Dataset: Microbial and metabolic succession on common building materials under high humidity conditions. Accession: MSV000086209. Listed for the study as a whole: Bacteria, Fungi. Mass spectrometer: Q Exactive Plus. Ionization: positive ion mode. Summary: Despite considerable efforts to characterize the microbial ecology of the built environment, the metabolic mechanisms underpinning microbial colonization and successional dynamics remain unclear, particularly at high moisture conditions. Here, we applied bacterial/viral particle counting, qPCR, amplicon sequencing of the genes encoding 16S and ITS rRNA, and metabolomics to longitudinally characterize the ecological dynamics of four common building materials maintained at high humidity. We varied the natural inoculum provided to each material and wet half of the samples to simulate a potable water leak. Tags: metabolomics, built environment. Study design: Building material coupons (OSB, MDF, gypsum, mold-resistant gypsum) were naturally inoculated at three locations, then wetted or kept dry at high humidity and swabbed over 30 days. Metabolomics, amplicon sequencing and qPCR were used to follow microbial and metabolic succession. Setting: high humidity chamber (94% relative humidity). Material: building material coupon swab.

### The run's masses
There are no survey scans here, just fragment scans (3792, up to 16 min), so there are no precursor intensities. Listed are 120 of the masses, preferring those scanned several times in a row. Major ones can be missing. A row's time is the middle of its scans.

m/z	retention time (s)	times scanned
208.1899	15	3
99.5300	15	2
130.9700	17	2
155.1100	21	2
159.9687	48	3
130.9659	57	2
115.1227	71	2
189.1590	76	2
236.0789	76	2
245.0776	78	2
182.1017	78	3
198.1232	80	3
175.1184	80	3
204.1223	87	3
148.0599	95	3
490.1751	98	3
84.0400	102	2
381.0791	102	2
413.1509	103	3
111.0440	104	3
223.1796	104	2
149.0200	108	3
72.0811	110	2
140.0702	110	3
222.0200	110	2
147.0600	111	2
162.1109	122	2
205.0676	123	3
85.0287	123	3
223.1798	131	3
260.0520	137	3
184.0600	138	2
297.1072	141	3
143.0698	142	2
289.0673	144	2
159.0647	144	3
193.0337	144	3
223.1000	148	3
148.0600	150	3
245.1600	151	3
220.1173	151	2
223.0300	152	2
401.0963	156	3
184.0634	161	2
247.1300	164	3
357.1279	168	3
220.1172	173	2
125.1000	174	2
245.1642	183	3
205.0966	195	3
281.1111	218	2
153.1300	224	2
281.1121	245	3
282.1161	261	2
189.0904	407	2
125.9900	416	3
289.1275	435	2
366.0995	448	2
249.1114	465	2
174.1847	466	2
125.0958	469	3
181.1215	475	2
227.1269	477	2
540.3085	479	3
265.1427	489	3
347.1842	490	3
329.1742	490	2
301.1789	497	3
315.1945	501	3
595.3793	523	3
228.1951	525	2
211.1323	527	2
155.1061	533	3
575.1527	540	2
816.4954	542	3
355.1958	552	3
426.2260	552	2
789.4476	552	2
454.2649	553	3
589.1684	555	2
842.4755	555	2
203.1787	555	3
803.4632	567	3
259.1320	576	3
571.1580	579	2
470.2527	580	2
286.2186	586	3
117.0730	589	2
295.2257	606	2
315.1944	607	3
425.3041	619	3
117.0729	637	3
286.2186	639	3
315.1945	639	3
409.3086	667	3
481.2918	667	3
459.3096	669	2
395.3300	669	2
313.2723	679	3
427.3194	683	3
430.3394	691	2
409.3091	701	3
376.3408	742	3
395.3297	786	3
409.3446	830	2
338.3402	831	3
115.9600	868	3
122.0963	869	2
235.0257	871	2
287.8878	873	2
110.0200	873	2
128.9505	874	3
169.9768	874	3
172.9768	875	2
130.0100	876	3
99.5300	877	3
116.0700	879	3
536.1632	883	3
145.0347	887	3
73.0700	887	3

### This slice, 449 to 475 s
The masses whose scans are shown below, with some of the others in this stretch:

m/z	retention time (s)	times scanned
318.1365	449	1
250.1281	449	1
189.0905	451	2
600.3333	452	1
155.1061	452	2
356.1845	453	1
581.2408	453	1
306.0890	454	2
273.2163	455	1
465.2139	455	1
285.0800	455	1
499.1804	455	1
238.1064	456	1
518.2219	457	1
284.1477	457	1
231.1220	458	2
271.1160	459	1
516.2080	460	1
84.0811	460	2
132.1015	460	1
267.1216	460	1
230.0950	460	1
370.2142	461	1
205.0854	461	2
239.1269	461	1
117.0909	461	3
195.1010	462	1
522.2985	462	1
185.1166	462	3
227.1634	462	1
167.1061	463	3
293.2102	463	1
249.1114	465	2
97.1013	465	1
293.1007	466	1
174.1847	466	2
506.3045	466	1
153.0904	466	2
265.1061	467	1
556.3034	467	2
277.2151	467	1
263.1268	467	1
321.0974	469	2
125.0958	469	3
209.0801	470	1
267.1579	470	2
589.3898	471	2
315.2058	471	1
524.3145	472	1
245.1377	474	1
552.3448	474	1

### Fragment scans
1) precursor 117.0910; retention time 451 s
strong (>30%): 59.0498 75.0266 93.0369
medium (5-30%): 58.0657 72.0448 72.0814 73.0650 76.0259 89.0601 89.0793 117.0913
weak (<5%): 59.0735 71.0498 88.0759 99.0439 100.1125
Precursor loses C2H4 to 89.0601. Likely formula C6H12O2 ([M+H]+, ion C6H13O2+). Much of the strong signal is not assigned to this ion.

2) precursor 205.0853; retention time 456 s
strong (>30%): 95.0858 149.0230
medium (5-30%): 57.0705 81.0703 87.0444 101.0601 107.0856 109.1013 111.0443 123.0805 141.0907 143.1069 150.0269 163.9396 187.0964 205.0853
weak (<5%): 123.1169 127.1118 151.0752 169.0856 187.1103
Precursor loses C4H8 to 149.0230. Composition C12H13O3+; not identified further. A better scan would help confirm this. Estimated probability 0.98.

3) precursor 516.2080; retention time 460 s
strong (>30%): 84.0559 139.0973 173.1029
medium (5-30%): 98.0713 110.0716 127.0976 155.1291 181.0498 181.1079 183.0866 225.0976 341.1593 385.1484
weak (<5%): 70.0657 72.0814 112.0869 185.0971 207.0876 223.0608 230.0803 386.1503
By mass alone: 173.1029 C6H13N4O2+, 155.1291 C7H15N4+, 139.0973 C6H11N4+, 127.0976 C5H11N4+, 98.0713 C4H8N3+.

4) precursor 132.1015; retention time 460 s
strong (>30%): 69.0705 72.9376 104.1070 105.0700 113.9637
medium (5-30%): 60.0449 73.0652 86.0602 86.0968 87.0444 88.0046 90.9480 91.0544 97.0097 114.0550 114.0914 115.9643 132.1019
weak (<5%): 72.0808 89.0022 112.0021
Precursor loses H2O to 114.0914, CO to 104.1070, CH2O2 to 86.0968. Likely formula C6H13NO2 ([M+H]+, ion C6H14NO2+). Much of the strong signal is not assigned to this ion.

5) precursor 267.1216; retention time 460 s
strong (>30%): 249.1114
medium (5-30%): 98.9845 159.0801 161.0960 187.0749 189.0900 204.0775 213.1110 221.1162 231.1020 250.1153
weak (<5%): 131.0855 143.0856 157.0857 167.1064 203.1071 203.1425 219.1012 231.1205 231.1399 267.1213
Likely formula C14H18O5 ([M+H]+, ion C14H19O5+). Estimated probability 0.90.

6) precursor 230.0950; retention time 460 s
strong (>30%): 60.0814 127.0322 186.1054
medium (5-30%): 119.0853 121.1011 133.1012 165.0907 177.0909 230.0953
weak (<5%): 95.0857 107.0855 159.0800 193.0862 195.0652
Composition C9H16N3O2S+; not identified further. Estimated probability 1.00. Likely class: Carboxylic acids and derivatives.

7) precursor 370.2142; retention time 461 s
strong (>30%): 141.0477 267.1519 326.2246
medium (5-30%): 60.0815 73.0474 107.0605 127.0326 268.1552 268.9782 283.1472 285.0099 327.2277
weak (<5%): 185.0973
Precursor loses CO2 to 326.2246. Ion formula probably C18H32N3O3S+. Estimated probability 0.63.

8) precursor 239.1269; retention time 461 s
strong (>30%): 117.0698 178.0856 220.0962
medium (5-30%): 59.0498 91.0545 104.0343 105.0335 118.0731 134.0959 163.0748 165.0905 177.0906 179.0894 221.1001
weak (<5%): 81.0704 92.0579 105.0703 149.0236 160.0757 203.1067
Likely formula C13H18O4 ([M+H]+, ion C13H19O4+). Estimated probability 0.82.

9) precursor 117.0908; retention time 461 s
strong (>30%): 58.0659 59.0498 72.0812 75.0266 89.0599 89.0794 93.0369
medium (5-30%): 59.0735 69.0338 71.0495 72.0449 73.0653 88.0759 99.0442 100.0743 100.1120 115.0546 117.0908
Precursor loses C2H4 to 89.0599. Ion formula probably C6H13O2+. Much of the strong signal is not assigned to this ion.

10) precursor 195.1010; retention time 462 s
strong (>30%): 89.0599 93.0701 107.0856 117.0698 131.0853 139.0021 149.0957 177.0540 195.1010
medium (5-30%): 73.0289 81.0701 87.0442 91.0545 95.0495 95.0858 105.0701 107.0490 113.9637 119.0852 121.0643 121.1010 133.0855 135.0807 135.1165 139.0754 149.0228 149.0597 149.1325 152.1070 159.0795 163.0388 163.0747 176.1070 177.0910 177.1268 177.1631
Likely formula C11H14O3 ([M+H]+, ion C11H15O3+). Estimated probability 0.95.

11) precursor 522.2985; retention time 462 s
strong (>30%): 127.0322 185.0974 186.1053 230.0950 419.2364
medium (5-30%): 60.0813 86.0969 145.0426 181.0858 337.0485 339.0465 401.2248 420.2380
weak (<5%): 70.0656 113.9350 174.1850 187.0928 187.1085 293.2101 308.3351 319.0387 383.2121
By mass alone: 86.0969 C5H12N+, 60.0813 C3H10N+. Formula candidates: C27H44N3O5S+ 0.15.

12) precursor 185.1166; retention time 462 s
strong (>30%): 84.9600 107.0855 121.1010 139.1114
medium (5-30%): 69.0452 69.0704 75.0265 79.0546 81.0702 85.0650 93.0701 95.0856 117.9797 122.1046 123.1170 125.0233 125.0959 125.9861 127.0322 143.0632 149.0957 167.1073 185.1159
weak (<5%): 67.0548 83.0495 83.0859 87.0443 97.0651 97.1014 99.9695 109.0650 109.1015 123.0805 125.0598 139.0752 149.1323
Precursor loses H2O to 167.1073, 2 H2O to 149.0957, CH2O2 to 139.1114, CH2O2 + H2O to 121.1010. Likely formula C10H16O3 ([M+H]+, ion C10H17O3+). Estimated probability 0.82.

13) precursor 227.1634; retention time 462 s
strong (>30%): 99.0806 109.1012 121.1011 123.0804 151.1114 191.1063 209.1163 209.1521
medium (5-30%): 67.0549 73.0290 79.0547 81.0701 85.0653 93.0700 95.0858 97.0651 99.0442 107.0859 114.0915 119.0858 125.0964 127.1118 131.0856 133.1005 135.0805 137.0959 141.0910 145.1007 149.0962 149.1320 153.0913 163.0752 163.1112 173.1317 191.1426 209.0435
Precursor loses 2 H2O to 191.1426, 3 H2O to 173.1317. Likely formula C13H22O3 ([M+H]+, ion C13H23O3+). Estimated probability 0.85.
Structure candidates for C13H22O3 [M+H]+, most likely first: 0.18 6,6-dimethyl-2,5,10-undecanetrione, CC(=O)CCCC(C)(C)C(=O)CCC(C)=O | 0.82 not listed

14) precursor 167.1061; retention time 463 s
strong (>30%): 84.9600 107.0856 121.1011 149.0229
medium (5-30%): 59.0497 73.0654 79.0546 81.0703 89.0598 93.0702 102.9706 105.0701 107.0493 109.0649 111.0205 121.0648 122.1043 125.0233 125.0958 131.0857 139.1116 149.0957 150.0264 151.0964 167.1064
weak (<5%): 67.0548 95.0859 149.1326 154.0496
Precursor loses H2O to 149.0957, CH2O2 to 121.1011, C2H4O2 to 107.0856, C6H6 to 89.0598. Likely formula C10H14O2 ([M+H]+, ion C10H15O2+). Estimated probability 0.81.
Structure candidates for C10H14O2 [M+H]+, most likely first: 0.35 C=C(C)C1CC(=O)C2(C)OC2C1 | 0.11 Nepetalactone, CC1=COC(=O)C2C(C)CCC12 | 0.07 Wine lactone, CC1=CC2OC(=O)C(C)C2CC1 | 0.47 not listed

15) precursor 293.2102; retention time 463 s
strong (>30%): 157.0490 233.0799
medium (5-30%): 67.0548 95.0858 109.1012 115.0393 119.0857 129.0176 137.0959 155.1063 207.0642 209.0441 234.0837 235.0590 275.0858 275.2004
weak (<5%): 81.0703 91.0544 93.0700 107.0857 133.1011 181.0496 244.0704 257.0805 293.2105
Ion formula probably C18H29O3+. Possibly formed in the source. Much of the strong signal is not assigned to this ion.

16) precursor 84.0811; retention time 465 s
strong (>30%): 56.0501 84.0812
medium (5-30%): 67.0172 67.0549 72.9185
Precursor loses NH3 to 67.0549, C2H4 to 56.0501. Ion formula probably C5H10N+. Estimated probability 0.77.

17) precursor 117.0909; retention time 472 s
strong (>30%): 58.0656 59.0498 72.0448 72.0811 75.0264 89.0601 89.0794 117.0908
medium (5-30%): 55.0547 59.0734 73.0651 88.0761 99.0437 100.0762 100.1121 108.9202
Precursor loses C2H4 to 89.0601. Ion formula probably C6H13O2+.

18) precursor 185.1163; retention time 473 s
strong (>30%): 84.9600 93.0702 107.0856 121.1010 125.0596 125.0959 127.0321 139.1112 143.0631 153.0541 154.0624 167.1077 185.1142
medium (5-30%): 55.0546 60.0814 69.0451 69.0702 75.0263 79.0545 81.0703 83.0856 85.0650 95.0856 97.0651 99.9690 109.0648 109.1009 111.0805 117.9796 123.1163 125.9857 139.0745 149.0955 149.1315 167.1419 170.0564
Precursor loses 2 H2O to 149.0955, CH2O2 to 139.1112, C2H4O2 to 125.0959, CH2O2 + H2O to 121.1010. Likely formula C10H16O3 ([M+H]+, ion C10H17O3+). Estimated probability 0.80.

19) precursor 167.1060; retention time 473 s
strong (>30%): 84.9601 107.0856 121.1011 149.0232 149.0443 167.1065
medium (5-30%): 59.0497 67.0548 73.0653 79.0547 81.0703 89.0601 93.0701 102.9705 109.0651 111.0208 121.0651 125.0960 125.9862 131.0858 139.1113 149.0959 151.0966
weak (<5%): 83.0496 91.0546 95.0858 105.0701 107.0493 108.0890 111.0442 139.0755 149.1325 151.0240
Precursor loses H2O to 149.0959, C2H2O to 125.0960, CH2O2 to 121.1011, C2H4O2 to 107.0856. Likely formula C10H14O2 ([M+H]+, ion C10H15O2+).

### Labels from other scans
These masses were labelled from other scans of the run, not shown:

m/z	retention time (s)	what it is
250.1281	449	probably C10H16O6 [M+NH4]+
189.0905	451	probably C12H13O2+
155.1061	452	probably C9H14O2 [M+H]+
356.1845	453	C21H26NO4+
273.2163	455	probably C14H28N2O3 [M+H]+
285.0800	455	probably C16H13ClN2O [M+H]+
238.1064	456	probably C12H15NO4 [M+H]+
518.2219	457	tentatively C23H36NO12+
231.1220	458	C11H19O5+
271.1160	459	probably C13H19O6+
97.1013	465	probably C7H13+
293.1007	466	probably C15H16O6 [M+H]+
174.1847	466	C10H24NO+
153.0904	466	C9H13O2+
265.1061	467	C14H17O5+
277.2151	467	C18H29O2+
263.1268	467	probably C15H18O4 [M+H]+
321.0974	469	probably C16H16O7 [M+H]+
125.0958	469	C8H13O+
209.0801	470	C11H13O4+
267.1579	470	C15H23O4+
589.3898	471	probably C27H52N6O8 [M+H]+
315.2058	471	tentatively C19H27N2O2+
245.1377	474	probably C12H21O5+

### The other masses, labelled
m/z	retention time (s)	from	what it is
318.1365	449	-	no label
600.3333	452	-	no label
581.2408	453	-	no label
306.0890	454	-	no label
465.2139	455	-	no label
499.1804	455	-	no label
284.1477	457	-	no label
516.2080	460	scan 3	no label
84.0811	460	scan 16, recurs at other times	tentatively C5H10N+ (perhaps background, or a peak's tail)
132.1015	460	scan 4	probably C6H13NO2 [M+H]+ (the spectrum may be mixed)
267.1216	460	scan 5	probably C14H18O5 [M+H]+
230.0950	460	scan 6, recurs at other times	C9H16N3O2S+ (perhaps background, or a peak's tail)
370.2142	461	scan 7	tentatively C18H32N3O3S+
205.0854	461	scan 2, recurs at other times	probably C12H13O3+ (perhaps background, or a peak's tail)
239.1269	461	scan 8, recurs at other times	probably C13H18O4 [M+H]+ (perhaps background, or a peak's tail)
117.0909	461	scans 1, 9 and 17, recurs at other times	probably C6H12O2 [M+H]+ (the spectrum may be mixed) (perhaps background, or a peak's tail)
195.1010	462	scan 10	probably C11H14O3 [M+H]+
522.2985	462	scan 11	no label
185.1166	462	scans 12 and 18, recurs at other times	probably C10H16O3 [M+H]+ (perhaps background, or a peak's tail)
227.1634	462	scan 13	probably C13H22O3 [M+H]+
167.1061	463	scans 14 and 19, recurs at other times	probably C10H14O2 [M+H]+ (perhaps background, or a peak's tail)
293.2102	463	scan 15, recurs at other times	tentatively C18H29O3+ (the spectrum may be mixed) (perhaps background, or a peak's tail)
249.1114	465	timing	probably [M+H-H2O]+ of the molecule that gives 267.1216 (C14H18O5)
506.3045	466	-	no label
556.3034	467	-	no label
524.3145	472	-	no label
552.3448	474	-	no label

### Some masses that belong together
- At 460 s, 2 masses probably come from one molecule, C14H18O5: 267.1216 [M+H]+ and 249.1114 [M+H-H2O]+.